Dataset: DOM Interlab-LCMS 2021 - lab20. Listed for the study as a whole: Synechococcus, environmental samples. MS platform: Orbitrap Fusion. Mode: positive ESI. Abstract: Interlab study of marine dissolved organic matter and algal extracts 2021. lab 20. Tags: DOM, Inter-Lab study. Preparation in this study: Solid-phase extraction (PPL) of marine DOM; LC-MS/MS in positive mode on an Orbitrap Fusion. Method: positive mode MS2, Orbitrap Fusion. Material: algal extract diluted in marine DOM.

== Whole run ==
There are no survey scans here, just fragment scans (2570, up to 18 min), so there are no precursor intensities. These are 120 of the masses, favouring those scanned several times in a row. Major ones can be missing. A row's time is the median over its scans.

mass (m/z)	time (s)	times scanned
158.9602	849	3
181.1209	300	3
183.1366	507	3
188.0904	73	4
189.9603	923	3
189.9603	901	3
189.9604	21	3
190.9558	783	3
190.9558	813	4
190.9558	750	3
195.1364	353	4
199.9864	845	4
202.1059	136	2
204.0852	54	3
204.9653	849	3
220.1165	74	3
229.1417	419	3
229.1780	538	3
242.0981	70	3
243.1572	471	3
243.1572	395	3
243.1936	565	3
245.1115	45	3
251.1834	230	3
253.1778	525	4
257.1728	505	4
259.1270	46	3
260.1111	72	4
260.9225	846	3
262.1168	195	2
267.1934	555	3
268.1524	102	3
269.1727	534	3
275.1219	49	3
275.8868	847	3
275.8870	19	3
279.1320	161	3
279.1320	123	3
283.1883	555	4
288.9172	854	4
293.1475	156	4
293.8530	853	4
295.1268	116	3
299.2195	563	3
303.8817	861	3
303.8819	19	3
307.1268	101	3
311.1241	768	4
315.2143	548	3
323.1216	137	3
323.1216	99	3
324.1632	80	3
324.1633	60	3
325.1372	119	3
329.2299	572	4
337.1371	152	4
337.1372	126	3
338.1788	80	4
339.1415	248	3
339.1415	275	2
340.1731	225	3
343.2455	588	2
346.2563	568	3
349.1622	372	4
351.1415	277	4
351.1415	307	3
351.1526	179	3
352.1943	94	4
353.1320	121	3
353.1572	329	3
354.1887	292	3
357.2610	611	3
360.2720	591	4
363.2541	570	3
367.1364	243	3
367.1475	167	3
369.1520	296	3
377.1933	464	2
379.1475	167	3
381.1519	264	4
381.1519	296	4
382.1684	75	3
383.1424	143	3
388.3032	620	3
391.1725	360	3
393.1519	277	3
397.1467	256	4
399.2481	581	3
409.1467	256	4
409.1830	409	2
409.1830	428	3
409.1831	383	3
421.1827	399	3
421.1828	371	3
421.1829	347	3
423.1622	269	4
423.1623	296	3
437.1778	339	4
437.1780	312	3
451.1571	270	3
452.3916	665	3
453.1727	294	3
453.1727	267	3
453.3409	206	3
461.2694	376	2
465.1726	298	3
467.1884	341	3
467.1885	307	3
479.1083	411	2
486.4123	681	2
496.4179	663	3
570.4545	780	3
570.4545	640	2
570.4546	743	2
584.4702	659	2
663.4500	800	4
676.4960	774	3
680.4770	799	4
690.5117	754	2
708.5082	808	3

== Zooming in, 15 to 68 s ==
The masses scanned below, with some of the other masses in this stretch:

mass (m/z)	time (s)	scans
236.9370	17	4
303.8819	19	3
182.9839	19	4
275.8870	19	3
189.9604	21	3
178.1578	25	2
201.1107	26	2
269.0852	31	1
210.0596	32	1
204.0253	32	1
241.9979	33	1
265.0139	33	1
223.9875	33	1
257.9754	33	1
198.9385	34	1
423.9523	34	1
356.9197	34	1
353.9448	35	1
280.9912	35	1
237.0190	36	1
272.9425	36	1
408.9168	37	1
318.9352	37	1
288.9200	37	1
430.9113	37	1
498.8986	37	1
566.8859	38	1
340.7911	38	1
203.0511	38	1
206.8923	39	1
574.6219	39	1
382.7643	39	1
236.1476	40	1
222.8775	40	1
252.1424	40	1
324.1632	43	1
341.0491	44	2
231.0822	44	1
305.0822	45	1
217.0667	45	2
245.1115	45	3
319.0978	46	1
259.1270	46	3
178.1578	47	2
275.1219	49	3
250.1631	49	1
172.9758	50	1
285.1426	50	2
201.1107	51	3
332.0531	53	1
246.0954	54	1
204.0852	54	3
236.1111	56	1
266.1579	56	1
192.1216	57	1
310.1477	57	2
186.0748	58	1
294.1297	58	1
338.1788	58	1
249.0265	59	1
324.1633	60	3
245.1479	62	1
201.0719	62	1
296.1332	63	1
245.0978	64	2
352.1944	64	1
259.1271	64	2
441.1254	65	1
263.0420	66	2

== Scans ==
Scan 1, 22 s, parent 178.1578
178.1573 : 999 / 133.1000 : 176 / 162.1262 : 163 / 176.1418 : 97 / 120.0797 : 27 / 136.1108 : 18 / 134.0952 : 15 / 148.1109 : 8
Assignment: C12H20N+; most likely C12H19N as [M+H]+. No structure assigned. Class: Benzene and substituted derivatives.
Chance of each structure for C12H19N [M+H]+: 31% 2,6-Diisopropylaniline, CC(C)c1cccc(C(C)C)c1N; 69% something else
Peak assignments: m/z 178.1573 C12H20N+ precursor; m/z 162.1262 C11H16N+ (CH4 lost); m/z 148.1109 C10H14N+ (C2H6 lost); m/z 136.1108 C9H14N+ (C3H6 lost); m/z 134.0952 C9H12N+ (C3H8 lost); m/z 133.1000 C10H13+ (C2H7N lost); m/z 120.0797 C8H10N+ (C4H10 lost)

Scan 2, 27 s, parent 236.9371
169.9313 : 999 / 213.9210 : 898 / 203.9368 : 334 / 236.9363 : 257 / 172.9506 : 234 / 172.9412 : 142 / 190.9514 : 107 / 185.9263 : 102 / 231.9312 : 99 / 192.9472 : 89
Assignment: Likely inorganic or metal-containing ion.

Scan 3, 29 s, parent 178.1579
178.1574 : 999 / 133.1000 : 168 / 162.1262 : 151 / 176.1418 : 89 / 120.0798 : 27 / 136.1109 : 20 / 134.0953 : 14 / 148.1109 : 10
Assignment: C12H20N+; most likely C12H19N as [M+H]+. No structure assigned.
Chance of each structure for C12H19N [M+H]+: 31% 2,6-Diisopropylaniline, CC(C)c1cccc(C(C)C)c1N; 69% something else
Peak assignments: m/z 178.1574 C12H20N+ precursor; m/z 162.1262 C11H16N+ (CH4 lost); m/z 148.1109 C10H14N+ (C2H6 lost); m/z 136.1109 C9H14N+ (C3H6 lost); m/z 134.0953 C9H12N+ (C3H8 lost); m/z 133.1000 C10H13+ (C2H7N lost); m/z 120.0798 C8H10N+ (C4H10 lost)

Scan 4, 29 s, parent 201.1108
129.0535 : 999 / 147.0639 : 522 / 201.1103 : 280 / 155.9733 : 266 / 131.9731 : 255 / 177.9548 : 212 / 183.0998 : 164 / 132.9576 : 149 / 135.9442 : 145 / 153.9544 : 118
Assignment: C10H17O4+; most likely C10H16O4 as [M+H]+. No structure assigned.
Peak assignments: m/z 201.1103 C10H17O4+ precursor; m/z 183.0998 C10H15O3+ (H2O lost); m/z 147.0639 C6H11O4+ (C4H6 lost); m/z 129.0535 C6H9O3+ (C4H8O lost)

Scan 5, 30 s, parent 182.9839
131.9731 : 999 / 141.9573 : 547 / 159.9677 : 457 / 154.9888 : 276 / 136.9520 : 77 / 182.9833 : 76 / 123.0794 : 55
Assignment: Likely inorganic or metal-containing ion.

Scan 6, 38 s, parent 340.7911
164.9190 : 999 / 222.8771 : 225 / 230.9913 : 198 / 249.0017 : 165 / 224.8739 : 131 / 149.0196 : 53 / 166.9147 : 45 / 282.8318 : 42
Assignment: Likely inorganic or metal-containing ion.

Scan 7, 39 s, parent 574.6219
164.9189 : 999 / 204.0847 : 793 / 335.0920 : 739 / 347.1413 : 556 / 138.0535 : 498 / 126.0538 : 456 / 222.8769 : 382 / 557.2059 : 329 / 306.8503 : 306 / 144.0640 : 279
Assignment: Small ions: 144.0640 C6H10NO3+, 138.0535 C7H8NO2+, 126.0538 C6H8NO2+.

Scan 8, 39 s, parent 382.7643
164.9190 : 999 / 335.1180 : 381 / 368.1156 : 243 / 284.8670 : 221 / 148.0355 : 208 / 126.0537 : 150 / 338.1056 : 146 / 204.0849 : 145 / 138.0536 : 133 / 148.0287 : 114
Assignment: Small ions: 138.0536 C7H8NO2+, 126.0537 C6H8NO2+.

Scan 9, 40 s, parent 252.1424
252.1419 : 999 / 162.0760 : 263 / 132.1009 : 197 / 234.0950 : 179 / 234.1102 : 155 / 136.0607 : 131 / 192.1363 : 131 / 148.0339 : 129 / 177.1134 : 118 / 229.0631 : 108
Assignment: Ion formula probably C10H22NO6+. The call may need more than this one scan.

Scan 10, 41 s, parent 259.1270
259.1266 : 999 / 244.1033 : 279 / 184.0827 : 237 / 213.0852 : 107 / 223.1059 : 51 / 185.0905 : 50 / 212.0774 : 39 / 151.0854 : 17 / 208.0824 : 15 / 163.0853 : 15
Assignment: C11H19N2O5+; most likely C11H18N2O5 as [M+H]+. No structure assigned.
Chance of each structure for C11H18N2O5 [M+H]+: 29% aplysiapalythine C, CN=C1CC(O)(CO)CC(NCC(=O)O)=C1OC; 6% COC1=C(NC=C(O)CO)CC(O)(CO)CC1=N (in silico); 65% something else
Peak assignments: m/z 259.1266 C11H19N2O5+ precursor; m/z 244.1033 C10H16N2O5+•; m/z 223.1059 C11H15N2O3+ (2 H2O lost); m/z 213.0852 C9H13N2O4+ (C2H6O lost); m/z 212.0774 C9H12N2O4+•; m/z 185.0905 C8H13N2O3+ (C3H6O2 lost); m/z 184.0827 C8H12N2O3+•; m/z 163.0853 C9H11N2O+; m/z 151.0854 C8H11N2O+

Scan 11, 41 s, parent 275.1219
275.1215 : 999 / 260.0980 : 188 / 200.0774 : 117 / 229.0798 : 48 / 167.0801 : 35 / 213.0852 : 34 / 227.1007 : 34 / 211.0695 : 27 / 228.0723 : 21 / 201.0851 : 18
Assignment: C11H19N2O6+; most likely C11H18N2O6 as [M+H]+. No structure assigned.
Peak assignments: m/z 275.1215 C11H19N2O6+ precursor; m/z 260.0980 C10H16N2O6+•; m/z 229.0798 C9H13N2O5+ (C2H6O lost); m/z 228.0723 C9H12N2O5+•; m/z 227.1007 C10H15N2O4+ (CH4O2 lost); m/z 213.0852 C9H13N2O4+ (C2H6O2 lost); m/z 211.0695 C9H11N2O4+; m/z 201.0851 C8H13N2O4+ (C3H6O2 lost); m/z 200.0774 C8H12N2O4+•; m/z 167.0801 C8H11N2O2+

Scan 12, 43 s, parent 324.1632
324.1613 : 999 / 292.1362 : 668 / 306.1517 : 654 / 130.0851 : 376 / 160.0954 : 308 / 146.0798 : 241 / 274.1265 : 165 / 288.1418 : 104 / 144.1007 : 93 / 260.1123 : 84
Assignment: C13H26NO8+; most likely C13H25NO8 as [M+H]+. No structure assigned. Class: Organooxygen compounds.
Peak assignments: m/z 324.1613 C13H26NO8+ precursor; m/z 306.1517 C13H24NO7+ (H2O lost); m/z 292.1362 C12H22NO7+ (CH4O lost); m/z 288.1418 C13H22NO6+ (2 H2O lost); m/z 274.1265 C12H20NO6+; m/z 160.0954 C7H14NO3+; m/z 146.0798 C6H12NO3+; m/z 144.1007 C7H14NO2+; m/z 130.0851 C6H12NO2+

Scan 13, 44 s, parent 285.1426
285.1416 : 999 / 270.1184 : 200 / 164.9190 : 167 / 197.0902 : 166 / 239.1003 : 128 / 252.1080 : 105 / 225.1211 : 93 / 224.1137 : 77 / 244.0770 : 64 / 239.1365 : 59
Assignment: [M+H]+ of C13H20N2O5, probably Palythene, CC=CNC1=C(OC)C(=NCC(=O)O)CC(O)(CO)C1. Class: Carboxylic acids and derivatives.
Chance of each structure for C13H20N2O5 [M+H]+: 73% Palythene, CC=CNC1=C(OC)C(=NCC(=O)O)CC(O)(CO)C1; 27% something else
Peak assignments: m/z 285.1416 C13H21N2O5+ precursor; m/z 270.1184 C12H18N2O5+•; m/z 252.1080 C12H16N2O4+•; m/z 239.1365 C12H19N2O3+ (CH2O2 lost); m/z 239.1003 C11H15N2O4+ (C2H6O lost); m/z 225.1211 C11H17N2O3+ from *N=C1CC(O)(CO)CC(NC=CC)=C1OC; m/z 224.1137 C11H16N2O3+•; m/z 197.0902 C9H13N2O3+ (C4H8O2 lost)

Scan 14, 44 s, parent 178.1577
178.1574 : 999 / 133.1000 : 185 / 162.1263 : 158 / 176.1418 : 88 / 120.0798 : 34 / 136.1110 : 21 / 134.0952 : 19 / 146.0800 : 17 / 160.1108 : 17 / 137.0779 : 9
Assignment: C12H20N+; most likely C12H19N as [M+H]+. No structure assigned. Class: Benzene and substituted derivatives.
Chance of each structure for C12H19N [M+H]+: 31% 2,6-Diisopropylaniline, CC(C)c1cccc(C(C)C)c1N; 69% something else
Peak assignments: m/z 178.1574 C12H20N+ precursor; m/z 162.1263 C11H16N+ (CH4 lost); m/z 136.1110 C9H14N+ (C3H6 lost); m/z 134.0952 C9H12N+ (C3H8 lost); m/z 133.1000 C10H13+ (C2H7N lost); m/z 120.0798 C8H10N+ (C4H10 lost)

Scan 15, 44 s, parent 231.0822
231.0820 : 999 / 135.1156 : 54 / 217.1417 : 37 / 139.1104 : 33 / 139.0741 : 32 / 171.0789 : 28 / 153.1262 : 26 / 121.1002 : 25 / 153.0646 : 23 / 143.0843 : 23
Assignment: Small ions: 153.0646 C7H9N2O2+, 143.0843 C11H11+.

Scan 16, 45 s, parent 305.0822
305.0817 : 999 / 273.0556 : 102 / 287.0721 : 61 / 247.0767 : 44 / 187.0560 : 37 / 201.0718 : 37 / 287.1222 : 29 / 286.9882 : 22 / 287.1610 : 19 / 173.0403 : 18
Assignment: Neutral losses: H2O to 287.0721, CH4O to 273.0556, C5H8O4 to 173.0403.

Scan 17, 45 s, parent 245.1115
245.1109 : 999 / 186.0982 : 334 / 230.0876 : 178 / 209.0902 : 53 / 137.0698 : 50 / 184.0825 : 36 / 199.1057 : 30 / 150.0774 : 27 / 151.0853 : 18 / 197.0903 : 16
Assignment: The ion is C10H17N2O5+. Class: Carboxylic acids and derivatives.
Peak assignments: m/z 245.1109 C10H17N2O5+ precursor; m/z 230.0876 C9H14N2O5+•; m/z 209.0902 C10H13N2O3+ (2 H2O lost); m/z 199.1057 C9H15N2O3+ (CH2O2 lost); m/z 197.0903 C9H13N2O3+ (CH4O2 lost); m/z 184.0825 C8H12N2O3+•; m/z 151.0853 C8H11N2O+ (C2H6O4 lost); m/z 137.0698 C7H9N2O+

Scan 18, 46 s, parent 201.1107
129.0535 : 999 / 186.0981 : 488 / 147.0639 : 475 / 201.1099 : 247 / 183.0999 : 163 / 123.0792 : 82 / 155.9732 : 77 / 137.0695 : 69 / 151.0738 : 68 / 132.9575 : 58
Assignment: The ion is C10H17O4+.
Chance of each structure for C10H16O4 [M+H]+: 16% 1,6-dioxacyclododecane-7,12-dione, O=C1CCCCC(=O)OCCCCO1; 84% something else
Peak assignments: m/z 201.1099 C10H17O4+ precursor; m/z 183.0999 C10H15O3+ (H2O lost); m/z 151.0738 C9H11O2+; m/z 147.0639 C6H11O4+ (C4H6 lost); m/z 129.0535 C6H9O3+ (C4H8O lost); m/z 123.0792 C8H11O+ (C2H6O3 lost)

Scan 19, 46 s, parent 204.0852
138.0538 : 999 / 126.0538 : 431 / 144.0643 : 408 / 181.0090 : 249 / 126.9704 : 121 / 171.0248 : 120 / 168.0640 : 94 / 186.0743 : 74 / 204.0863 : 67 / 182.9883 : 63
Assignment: C8H14NO5+; most likely C8H13NO5 as [M+H]+. No structure assigned. A better scan would help confirm this.
Peak assignments: m/z 204.0863 C8H14NO5+ precursor; m/z 186.0743 C8H12NO4+ (H2O lost); m/z 168.0640 C8H10NO3+ (2 H2O lost); m/z 144.0643 C6H10NO3+ (C2H4O2 lost); m/z 138.0538 C7H8NO2+; m/z 126.0538 C6H8NO2+ (C2H6O3 lost)

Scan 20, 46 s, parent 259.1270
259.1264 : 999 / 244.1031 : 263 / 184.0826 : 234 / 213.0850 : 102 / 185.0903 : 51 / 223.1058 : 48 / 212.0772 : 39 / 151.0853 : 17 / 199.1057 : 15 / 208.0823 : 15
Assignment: C11H19N2O5+; most likely C11H18N2O5 as [M+H]+. No structure assigned.
Chance of each structure for C11H18N2O5 [M+H]+: 29% aplysiapalythine C, CN=C1CC(O)(CO)CC(NCC(=O)O)=C1OC; 6% COC1=C(NC=C(O)CO)CC(O)(CO)CC1=N (in silico); 65% something else
Peak assignments: m/z 259.1264 C11H19N2O5+ precursor; m/z 244.1031 C10H16N2O5+•; m/z 223.1058 C11H15N2O3+ (2 H2O lost); m/z 213.0850 C9H13N2O4+ (C2H6O lost); m/z 212.0772 C9H12N2O4+•; m/z 199.1057 C9H15N2O3+ (C2H4O2 lost); m/z 185.0903 C8H13N2O3+ (C3H6O2 lost); m/z 184.0826 C8H12N2O3+•; m/z 151.0853 C8H11N2O+

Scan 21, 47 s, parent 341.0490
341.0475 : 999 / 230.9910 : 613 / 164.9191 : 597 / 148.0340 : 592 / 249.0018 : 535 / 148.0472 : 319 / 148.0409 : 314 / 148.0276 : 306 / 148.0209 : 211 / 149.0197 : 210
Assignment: Ion formula probably C9H18NaO10S+. Another ion of the same compound would help confirm this.

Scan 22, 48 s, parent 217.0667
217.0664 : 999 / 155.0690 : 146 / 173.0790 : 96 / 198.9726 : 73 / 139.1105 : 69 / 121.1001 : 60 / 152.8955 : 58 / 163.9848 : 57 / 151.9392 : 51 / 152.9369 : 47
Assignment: Ion formula probably C7H14NaO6+. The call may need more than this one scan.

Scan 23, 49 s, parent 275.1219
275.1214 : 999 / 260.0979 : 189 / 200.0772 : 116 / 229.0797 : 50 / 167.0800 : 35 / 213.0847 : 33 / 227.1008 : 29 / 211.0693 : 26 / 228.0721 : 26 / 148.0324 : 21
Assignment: C11H19N2O6+; most likely C11H18N2O6 as [M+H]+. No structure assigned. Class: Carboxylic acids and derivatives.
Peak assignments: m/z 275.1214 C11H19N2O6+ precursor; m/z 260.0979 C10H16N2O6+•; m/z 229.0797 C9H13N2O5+ (C2H6O lost); m/z 228.0721 C9H12N2O5+•; m/z 227.1008 C10H15N2O4+ (CH4O2 lost); m/z 213.0847 C9H13N2O4+ (C2H6O2 lost); m/z 211.0693 C9H11N2O4+; m/z 200.0772 C8H12N2O4+•; m/z 167.0800 C8H11N2O2+

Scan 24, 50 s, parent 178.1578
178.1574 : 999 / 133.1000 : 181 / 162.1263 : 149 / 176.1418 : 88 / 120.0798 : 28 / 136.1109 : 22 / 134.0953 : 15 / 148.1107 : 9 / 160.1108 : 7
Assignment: C12H20N+; most likely C12H19N as [M+H]+. No structure assigned. Class: Benzene and substituted derivatives.
Chance of each structure for C12H19N [M+H]+: 31% 2,6-Diisopropylaniline, CC(C)c1cccc(C(C)C)c1N; 69% something else
Peak assignments: m/z 178.1574 C12H20N+ precursor; m/z 162.1263 C11H16N+ (CH4 lost); m/z 148.1107 C10H14N+ (C2H6 lost); m/z 136.1109 C9H14N+ (C3H6 lost); m/z 134.0953 C9H12N+ (C3H8 lost); m/z 133.1000 C10H13+ (C2H7N lost); m/z 120.0798 C8H10N+ (C4H10 lost)

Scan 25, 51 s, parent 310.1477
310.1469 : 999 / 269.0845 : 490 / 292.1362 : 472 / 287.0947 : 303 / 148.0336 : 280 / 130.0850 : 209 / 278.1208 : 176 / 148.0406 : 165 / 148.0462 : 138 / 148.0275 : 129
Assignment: Ion formula probably C12H24NO8+. A better scan would help confirm this.

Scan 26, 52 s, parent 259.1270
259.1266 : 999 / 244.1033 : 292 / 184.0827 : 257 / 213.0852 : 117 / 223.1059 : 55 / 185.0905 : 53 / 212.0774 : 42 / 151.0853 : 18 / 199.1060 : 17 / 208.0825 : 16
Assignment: The ion is C11H19N2O5+.
Peak assignments: m/z 259.1266 C11H19N2O5+ precursor; m/z 244.1033 C10H16N2O5+•; m/z 223.1059 C11H15N2O3+ (2 H2O lost); m/z 213.0852 C9H13N2O4+ (C2H6O lost); m/z 212.0774 C9H12N2O4+•; m/z 199.1060 C9H15N2O3+ (C2H4O2 lost); m/z 185.0905 C8H13N2O3+ (C3H6O2 lost); m/z 184.0827 C8H12N2O3+•; m/z 151.0853 C8H11N2O+

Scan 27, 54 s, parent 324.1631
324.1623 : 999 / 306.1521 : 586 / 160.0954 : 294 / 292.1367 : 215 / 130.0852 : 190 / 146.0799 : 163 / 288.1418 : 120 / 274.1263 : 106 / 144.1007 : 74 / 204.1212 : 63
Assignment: C13H26NO8+; most likely C13H25NO8 as [M+H]+. No structure assigned.
Peak assignments: m/z 324.1623 C13H26NO8+ precursor; m/z 306.1521 C13H24NO7+ (H2O lost); m/z 292.1367 C12H22NO7+ (CH4O lost); m/z 288.1418 C13H22NO6+ (2 H2O lost); m/z 274.1263 C12H20NO6+; m/z 204.1212 C9H18NO4+; m/z 160.0954 C7H14NO3+; m/z 146.0799 C6H12NO3+; m/z 144.1007 C7H14NO2+; m/z 130.0852 C6H12NO2+

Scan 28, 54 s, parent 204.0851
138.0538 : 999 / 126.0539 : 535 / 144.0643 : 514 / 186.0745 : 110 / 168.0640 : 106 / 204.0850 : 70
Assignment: [M+H-H2O]+ of N-acetylglucosamine (C8H15NO6); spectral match. CC(O)=NC1C(O)OC(CO)C(O)C1O Alternative with the same formula: N-Acetyl-D-Mannosamine (CC(=O)NC(C=O)C(O)C(O)C(O)CO).
Peak assignments: m/z 204.0850 C8H14NO5+ precursor; m/z 186.0745 C8H12NO4+ (H2O lost); m/z 168.0640 C8H10NO3+ (2 H2O lost); m/z 144.0643 C6H10NO3+ (C2H4O2 lost); m/z 138.0538 C7H8NO2+; m/z 126.0539 C6H8NO2+ (C2H6O3 lost)

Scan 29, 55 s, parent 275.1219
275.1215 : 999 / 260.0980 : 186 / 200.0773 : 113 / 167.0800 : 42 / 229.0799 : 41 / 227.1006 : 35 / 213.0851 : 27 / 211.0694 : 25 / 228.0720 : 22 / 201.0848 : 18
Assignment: C11H19N2O6+; most likely C11H18N2O6 as [M+H]+. No structure assigned.
Peak assignments: m/z 275.1215 C11H19N2O6+ precursor; m/z 260.0980 C10H16N2O6+•; m/z 229.0799 C9H13N2O5+ (C2H6O lost); m/z 228.0720 C9H12N2O5+•; m/z 227.1006 C10H15N2O4+ (CH4O2 lost); m/z 213.0851 C9H13N2O4+ (C2H6O2 lost); m/z 211.0694 C9H11N2O4+; m/z 201.0848 C8H13N2O4+ (C3H6O2 lost); m/z 200.0773 C8H12N2O4+•; m/z 167.0800 C8H11N2O2+

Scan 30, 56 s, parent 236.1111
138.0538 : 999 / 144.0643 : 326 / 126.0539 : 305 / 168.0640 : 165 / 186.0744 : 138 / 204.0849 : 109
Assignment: Likely Methyl 2-acetamido-2-deoxy-glucopyranoside, COC1OC(CO)C(O)C(O)C1NC(C)=O or a close isomer (C9H17NO6, [M+H]+). Class: Organooxygen compounds.
Peak assignments: m/z 204.0849 C8H14NO5+ (CH4O lost); m/z 186.0744 C8H12NO4+; m/z 168.0640 C8H10NO3+; m/z 144.0643 C6H10NO3+ (C3H8O3 lost); m/z 138.0538 C7H8NO2+; m/z 126.0539 C6H8NO2+

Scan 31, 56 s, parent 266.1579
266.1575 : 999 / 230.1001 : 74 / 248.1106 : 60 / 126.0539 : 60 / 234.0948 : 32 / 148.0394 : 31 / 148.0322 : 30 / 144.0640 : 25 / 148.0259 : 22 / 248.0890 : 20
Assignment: Ion formula probably C11H24NO6+. The call may need more than this one scan.

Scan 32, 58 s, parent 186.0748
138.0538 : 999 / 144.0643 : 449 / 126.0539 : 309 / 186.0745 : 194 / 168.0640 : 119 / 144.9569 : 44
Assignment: Appears at about the same time as scan 28, and together they fit one molecule, C8H15NO6, as [M+H-H2O]+ there and [M+H-2H2O]+ here. The ion is then C8H12NO4+.
Peak assignments: m/z 186.0745 C8H12NO4+ precursor; m/z 168.0640 C8H10NO3+ (H2O lost); m/z 144.0643 C6H10NO3+ (C2H2O lost); m/z 138.0538 C7H8NO2+ (CH4O2 lost); m/z 126.0539 C6H8NO2+ (C2H4O2 lost)

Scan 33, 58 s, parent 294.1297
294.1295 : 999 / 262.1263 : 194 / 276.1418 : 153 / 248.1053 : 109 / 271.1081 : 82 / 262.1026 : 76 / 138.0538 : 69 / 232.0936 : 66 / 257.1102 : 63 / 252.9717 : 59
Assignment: Neutral losses: CH4O to 262.1026. Small ions: 138.0538 C7H8NO2+.

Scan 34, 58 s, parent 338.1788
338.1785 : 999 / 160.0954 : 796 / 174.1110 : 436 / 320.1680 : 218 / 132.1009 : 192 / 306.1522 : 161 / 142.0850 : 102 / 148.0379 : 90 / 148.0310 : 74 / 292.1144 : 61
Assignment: The ion is C14H28NO8+.
Peak assignments: m/z 338.1785 C14H28NO8+ precursor; m/z 320.1680 C14H26NO7+ (H2O lost); m/z 306.1522 C13H24NO7+ (CH4O lost); m/z 174.1110 C8H16NO3+; m/z 160.0954 C7H14NO3+; m/z 148.0379 C8H6NO2+; m/z 142.0850 C7H12NO2+; m/z 132.1009 C6H14NO2+

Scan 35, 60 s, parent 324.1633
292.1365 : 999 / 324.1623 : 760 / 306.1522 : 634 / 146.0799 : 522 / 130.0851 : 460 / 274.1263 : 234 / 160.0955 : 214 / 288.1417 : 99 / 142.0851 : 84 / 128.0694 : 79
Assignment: The ion is C13H26NO8+.
Peak assignments: m/z 324.1623 C13H26NO8+ precursor; m/z 306.1522 C13H24NO7+ (H2O lost); m/z 292.1365 C12H22NO7+ (CH4O lost); m/z 288.1417 C13H22NO6+ (2 H2O lost); m/z 274.1263 C12H20NO6+; m/z 160.0955 C7H14NO3+; m/z 146.0799 C6H12NO3+; m/z 142.0851 C7H12NO2+; m/z 130.0851 C6H12NO2+; m/z 128.0694 C6H10NO2+

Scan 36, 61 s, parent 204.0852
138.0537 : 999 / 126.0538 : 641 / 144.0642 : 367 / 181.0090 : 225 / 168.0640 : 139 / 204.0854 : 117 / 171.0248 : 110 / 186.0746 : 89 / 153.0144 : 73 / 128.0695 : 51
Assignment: The ion is C8H14NO5+.
Peak assignments: m/z 204.0854 C8H14NO5+ precursor; m/z 186.0746 C8H12NO4+ (H2O lost); m/z 168.0640 C8H10NO3+ (2 H2O lost); m/z 144.0642 C6H10NO3+ (C2H4O2 lost); m/z 138.0537 C7H8NO2+; m/z 128.0695 C6H10NO2+ (C2H4O3 lost); m/z 126.0538 C6H8NO2+ (C2H6O3 lost)

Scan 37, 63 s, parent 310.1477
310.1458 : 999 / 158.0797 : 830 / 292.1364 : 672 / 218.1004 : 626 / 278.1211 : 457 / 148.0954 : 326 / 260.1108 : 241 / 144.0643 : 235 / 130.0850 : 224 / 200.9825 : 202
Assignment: C12H24NO8+; most likely C12H23NO8 as [M+H]+. No structure assigned.
Peak assignments: m/z 310.1458 C12H24NO8+ precursor; m/z 292.1364 C12H22NO7+ (H2O lost); m/z 278.1211 C11H20NO7+ (CH4O lost); m/z 260.1108 C11H18NO6+; m/z 218.1004 C9H16NO5+ (C3H8O3 lost); m/z 158.0797 C7H12NO3+; m/z 148.0954 C6H14NO3+; m/z 144.0643 C6H10NO3+; m/z 130.0850 C6H12NO2+

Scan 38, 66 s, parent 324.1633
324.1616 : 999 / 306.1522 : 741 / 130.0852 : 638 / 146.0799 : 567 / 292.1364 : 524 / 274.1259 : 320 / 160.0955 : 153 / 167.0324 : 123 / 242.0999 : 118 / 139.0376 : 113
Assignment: The ion is C13H26NO8+. Class: Organooxygen compounds.
Peak assignments: m/z 324.1616 C13H26NO8+ precursor; m/z 306.1522 C13H24NO7+ (H2O lost); m/z 292.1364 C12H22NO7+ (CH4O lost); m/z 274.1259 C12H20NO6+; m/z 242.0999 C11H16NO5+; m/z 167.0324 C8H7O4+; m/z 160.0955 C7H14NO3+; m/z 146.0799 C6H12NO3+; m/z 139.0376 C7H7O3+; m/z 130.0852 C6H12NO2+

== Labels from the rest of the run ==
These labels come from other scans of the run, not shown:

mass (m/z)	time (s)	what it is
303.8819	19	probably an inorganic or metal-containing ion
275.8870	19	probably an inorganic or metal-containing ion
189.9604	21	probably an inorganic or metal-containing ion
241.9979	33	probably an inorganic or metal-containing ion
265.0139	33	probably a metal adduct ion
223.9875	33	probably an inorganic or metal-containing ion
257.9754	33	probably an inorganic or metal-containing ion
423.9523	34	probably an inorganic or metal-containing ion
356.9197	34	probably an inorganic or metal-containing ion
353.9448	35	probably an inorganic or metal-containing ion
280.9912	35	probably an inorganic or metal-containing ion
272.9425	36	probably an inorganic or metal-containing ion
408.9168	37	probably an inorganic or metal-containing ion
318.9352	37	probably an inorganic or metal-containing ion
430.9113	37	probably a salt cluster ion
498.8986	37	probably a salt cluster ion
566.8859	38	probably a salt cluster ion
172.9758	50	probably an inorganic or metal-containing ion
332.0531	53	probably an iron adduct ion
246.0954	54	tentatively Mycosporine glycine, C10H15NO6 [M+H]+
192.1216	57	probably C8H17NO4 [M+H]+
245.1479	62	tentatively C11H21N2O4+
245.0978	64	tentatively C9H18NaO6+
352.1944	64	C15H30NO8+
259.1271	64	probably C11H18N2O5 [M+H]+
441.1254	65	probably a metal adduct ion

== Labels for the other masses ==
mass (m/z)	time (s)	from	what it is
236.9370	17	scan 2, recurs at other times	probably an inorganic or metal-containing ion (perhaps background, or a peak's tail)
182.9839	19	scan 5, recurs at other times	probably an inorganic or metal-containing ion (perhaps background, or a peak's tail)
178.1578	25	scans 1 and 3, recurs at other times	probably C12H19N [M+H]+ (perhaps background, or a peak's tail)
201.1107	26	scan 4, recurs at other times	probably C10H16O4 [M+H]+ (perhaps background, or a peak's tail)
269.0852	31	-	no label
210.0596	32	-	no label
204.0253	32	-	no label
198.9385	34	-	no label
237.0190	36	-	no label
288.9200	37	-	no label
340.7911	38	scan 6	probably an inorganic or metal-containing ion
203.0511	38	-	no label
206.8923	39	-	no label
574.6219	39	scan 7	no label
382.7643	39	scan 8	no label
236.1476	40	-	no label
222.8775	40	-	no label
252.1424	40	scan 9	tentatively C10H22NO6+
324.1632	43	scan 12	probably C13H25NO8 [M+H]+
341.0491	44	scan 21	tentatively C9H18NaO10S+
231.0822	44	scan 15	no label
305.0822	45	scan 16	no label
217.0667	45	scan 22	tentatively C7H14NaO6+
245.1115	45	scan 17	C10H17N2O5+
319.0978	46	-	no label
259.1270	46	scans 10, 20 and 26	probably C11H18N2O5 [M+H]+
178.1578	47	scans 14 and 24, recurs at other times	probably C12H19N [M+H]+ (perhaps background, or a peak's tail)
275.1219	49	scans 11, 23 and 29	probably C11H18N2O6 [M+H]+
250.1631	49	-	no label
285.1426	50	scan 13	likely Palythene, C13H20N2O5 [M+H]+
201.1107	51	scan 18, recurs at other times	C10H17O4+ (perhaps background, or a peak's tail)
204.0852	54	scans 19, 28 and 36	putatively N-acetylglucosamine or an isomer, C8H15NO6 [M+H-H2O]+
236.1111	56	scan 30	likely Methyl 2-acetamido-2-deoxy-glucopyranoside or an isomer, C9H17NO6 [M+H]+
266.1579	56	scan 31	tentatively C11H24NO6+
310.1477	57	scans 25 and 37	probably C12H23NO8 [M+H]+
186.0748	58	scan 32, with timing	probably [M+H-2H2O]+ of the molecule that gives 204.0852 (putatively N-acetylglucosamine or an isomer)
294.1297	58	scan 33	no label
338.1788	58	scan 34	C14H28NO8+
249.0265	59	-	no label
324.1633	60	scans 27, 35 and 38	probably C13H25NO8 [M+H]+
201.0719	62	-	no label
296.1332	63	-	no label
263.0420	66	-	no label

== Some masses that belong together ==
- At 54 s, 2 masses probably come from one molecule, putatively N-acetylglucosamine or an isomer (C8H15NO6): 204.0852 [M+H-H2O]+ and 186.0748 [M+H-2H2O]+.